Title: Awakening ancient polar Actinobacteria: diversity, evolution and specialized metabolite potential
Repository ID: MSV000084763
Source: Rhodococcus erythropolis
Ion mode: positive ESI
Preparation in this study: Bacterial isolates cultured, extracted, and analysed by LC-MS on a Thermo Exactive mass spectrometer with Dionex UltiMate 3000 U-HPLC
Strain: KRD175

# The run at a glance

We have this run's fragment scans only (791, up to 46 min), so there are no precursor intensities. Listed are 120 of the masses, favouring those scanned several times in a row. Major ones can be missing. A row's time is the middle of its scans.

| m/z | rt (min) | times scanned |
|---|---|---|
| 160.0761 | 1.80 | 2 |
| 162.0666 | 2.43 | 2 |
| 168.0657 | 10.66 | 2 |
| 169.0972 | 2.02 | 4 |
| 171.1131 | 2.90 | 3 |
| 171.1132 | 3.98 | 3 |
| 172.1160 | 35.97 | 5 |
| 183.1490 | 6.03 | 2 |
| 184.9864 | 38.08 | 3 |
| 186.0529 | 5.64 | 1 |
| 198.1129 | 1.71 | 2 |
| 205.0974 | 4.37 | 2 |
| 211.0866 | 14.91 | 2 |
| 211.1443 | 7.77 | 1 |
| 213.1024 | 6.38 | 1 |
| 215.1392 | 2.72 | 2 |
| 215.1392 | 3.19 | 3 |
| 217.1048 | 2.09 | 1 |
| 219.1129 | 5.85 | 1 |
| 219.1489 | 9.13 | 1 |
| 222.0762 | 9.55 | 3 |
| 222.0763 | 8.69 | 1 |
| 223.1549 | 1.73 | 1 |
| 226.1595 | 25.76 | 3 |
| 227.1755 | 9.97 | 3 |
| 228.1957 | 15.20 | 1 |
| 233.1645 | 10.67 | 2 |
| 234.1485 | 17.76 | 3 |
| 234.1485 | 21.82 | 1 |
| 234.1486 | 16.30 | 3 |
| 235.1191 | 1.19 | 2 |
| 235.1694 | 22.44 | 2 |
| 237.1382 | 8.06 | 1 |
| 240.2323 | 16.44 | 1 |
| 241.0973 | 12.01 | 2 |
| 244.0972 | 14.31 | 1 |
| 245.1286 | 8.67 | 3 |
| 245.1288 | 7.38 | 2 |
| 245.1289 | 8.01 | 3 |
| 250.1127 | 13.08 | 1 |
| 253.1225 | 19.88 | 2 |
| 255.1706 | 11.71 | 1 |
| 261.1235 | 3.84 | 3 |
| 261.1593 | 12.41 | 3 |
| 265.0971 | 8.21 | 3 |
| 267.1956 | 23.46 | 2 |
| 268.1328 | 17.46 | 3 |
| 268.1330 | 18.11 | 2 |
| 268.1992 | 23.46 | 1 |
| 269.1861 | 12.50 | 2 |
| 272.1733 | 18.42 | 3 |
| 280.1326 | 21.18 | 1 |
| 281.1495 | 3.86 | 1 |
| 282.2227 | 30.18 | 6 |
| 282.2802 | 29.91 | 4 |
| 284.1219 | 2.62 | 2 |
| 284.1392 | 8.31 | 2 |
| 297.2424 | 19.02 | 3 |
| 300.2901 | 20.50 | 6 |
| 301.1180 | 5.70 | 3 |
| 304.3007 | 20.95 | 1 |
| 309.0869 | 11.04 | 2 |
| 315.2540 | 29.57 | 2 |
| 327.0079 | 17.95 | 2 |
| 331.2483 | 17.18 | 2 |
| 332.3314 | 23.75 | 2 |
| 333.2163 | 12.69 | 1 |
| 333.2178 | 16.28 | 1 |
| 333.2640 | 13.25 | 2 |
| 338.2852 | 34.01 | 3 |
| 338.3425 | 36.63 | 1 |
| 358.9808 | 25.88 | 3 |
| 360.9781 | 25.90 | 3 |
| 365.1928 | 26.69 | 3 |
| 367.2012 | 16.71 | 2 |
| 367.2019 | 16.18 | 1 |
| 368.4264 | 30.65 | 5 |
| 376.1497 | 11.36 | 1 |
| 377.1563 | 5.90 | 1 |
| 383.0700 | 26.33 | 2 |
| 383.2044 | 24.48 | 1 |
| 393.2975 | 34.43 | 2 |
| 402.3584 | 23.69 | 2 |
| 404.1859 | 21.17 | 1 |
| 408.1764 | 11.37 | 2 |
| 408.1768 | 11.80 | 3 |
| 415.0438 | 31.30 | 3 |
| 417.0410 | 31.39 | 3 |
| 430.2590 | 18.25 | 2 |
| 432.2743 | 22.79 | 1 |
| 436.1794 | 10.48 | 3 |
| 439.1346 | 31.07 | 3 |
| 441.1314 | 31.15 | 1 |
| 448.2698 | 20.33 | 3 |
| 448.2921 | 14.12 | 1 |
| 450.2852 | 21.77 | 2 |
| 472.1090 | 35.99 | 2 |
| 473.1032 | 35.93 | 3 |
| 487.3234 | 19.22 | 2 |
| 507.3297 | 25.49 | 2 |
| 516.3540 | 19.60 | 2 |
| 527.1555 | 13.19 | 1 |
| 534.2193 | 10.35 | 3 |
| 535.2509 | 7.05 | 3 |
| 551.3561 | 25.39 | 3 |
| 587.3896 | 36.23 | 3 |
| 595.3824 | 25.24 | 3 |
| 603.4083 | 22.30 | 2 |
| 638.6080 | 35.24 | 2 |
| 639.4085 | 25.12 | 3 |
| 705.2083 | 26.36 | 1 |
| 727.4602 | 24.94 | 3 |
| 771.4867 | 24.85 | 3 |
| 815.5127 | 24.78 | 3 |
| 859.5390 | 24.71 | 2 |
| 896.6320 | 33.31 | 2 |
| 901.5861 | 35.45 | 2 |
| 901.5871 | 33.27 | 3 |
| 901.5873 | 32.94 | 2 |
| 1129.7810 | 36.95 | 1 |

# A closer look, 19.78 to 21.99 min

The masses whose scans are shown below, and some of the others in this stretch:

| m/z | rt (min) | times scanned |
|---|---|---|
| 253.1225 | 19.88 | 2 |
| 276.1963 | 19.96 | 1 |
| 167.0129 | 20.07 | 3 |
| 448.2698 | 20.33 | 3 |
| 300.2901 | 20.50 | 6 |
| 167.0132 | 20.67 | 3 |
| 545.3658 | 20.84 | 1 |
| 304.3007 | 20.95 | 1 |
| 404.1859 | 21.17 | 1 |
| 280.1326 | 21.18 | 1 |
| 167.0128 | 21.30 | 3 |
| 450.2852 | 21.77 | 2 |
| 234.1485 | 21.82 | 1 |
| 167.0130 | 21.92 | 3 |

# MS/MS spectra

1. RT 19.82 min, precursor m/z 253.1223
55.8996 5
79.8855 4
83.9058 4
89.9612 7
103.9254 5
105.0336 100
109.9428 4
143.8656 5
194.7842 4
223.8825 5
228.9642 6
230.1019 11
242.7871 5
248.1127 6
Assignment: Best ion formula, uncertain: C17H17O2+. A better scan would help confirm this. (p = 0.79).
Annotated peaks:
- 105.0336 C7H5O+

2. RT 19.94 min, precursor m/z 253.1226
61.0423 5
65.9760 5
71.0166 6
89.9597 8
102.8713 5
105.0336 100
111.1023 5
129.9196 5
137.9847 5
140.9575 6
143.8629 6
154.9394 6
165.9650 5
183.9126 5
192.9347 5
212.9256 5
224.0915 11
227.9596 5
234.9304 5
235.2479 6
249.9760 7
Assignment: Best ion formula, uncertain: C17H17O2+. A better scan would help confirm this. (p = 0.74).
Annotated peaks:
- 105.0336 C7H5O+

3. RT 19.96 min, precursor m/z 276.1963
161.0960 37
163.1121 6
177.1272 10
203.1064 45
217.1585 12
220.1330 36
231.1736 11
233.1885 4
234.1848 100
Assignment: The ion is C17H26NO2+. (p = 0.99).
Annotated peaks:
- 161.0960 C11H13O+
- 163.1121 C11H15O+
- 177.1272 C12H17O+ loss of C5H9NO
- 203.1064 C13H15O2+ loss of C4H11N
- 217.1585 C15H21O+ loss of C2H5NO
- 220.1330 C13H18NO2+ loss of C4H8
- 234.1848 C15H24NO+ loss of C2H2O

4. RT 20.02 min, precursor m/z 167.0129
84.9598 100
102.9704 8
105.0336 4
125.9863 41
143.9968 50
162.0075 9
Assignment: Likely inorganic or metal-containing ion. (p = 0.80)

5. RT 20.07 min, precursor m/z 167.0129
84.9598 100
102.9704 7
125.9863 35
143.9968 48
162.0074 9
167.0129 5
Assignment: Likely inorganic or metal-containing ion. (p = 0.80)

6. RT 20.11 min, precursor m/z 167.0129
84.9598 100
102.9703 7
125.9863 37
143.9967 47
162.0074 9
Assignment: Likely inorganic or metal-containing ion. (p = 0.80)

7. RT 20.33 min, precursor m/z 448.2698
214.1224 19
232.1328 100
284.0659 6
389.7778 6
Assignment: Formula candidates: C25H38NO6+ 0.13.

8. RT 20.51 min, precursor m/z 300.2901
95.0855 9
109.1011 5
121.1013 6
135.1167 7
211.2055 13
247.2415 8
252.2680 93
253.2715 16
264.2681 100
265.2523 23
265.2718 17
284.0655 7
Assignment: Ion C18H38NO2+, likely [M+H]+ of C18H37NO2; structure open. (p = 0.97).
Annotated peaks:
- 95.0855 C7H11+
- 109.1011 C8H13+
- 121.1013 C9H13+
- 135.1167 C10H15+
- 211.2055 C14H27O+ loss of C4H11NO
- 247.2415 C18H31+ loss of 2 H2O + NH3
- 264.2681 C18H34N+ loss of 2 H2O
- 265.2523 C18H33O+ loss of H2O + NH3

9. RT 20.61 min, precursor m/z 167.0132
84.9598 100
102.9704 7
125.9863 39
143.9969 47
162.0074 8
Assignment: Likely inorganic or metal-containing ion. (p = 0.80)

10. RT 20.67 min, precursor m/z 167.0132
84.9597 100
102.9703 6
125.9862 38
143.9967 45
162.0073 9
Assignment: Likely inorganic or metal-containing ion. (p = 0.80)

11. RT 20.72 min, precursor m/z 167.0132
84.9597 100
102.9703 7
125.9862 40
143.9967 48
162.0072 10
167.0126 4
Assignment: Likely inorganic or metal-containing ion. (p = 0.80)

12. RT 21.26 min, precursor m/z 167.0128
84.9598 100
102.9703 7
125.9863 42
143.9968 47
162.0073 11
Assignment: Likely inorganic or metal-containing ion. (p = 0.80)

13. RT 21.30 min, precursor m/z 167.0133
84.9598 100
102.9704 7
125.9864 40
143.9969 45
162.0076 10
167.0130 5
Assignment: Likely inorganic or metal-containing ion. (p = 0.80)

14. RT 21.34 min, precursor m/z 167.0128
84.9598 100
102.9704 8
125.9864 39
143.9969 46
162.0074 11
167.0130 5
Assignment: Likely inorganic or metal-containing ion. (p = 0.80)

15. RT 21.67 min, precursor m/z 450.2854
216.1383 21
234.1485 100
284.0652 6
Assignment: Formula candidates: C25H40NO6+ 0.15.

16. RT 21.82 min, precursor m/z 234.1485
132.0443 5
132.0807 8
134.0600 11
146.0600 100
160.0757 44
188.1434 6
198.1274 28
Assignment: Best ion formula, uncertain: C14H20NO2+. (p = 0.83).
Annotated peaks:
- 132.0443 C8H6NO+
- 132.0807 C9H10N+
- 134.0600 C8H8NO+
- 146.0600 C9H8NO+ loss of C5H12O
- 160.0757 C10H10NO+ loss of C4H10O
- 188.1434 C13H18N+ loss of CH2O2
- 198.1274 C14H16N+ loss of 2 H2O

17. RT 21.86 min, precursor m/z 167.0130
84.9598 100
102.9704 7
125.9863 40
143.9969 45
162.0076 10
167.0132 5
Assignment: Likely inorganic or metal-containing ion. (p = 0.80)

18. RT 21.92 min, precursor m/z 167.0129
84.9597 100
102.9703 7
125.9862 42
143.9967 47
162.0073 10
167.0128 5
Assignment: Likely inorganic or metal-containing ion. (p = 0.80)

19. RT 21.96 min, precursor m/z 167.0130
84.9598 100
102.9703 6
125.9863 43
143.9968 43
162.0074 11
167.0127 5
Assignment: Likely inorganic or metal-containing ion. (p = 0.80)

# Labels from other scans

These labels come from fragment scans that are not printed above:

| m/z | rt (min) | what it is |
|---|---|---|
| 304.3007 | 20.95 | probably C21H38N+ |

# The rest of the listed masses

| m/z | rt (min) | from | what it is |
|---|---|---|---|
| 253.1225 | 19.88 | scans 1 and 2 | tentatively C17H17O2+ |
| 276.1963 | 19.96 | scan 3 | C17H26NO2+ |
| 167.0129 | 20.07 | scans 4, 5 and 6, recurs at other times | probably an inorganic or metal-containing ion (perhaps background, or a peak's tail) |
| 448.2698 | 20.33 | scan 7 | no label |
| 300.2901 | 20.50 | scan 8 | probably C18H37NO2 [M+H]+ |
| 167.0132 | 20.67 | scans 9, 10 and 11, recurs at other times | probably an inorganic or metal-containing ion (perhaps background, or a peak's tail) |
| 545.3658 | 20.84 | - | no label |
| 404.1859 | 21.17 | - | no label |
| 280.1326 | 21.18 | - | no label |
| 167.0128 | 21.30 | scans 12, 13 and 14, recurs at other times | probably an inorganic or metal-containing ion (perhaps background, or a peak's tail) |
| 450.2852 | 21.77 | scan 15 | no label |
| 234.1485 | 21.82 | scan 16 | tentatively C14H20NO2+ |
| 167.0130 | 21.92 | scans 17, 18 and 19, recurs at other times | probably an inorganic or metal-containing ion (perhaps background, or a peak's tail) |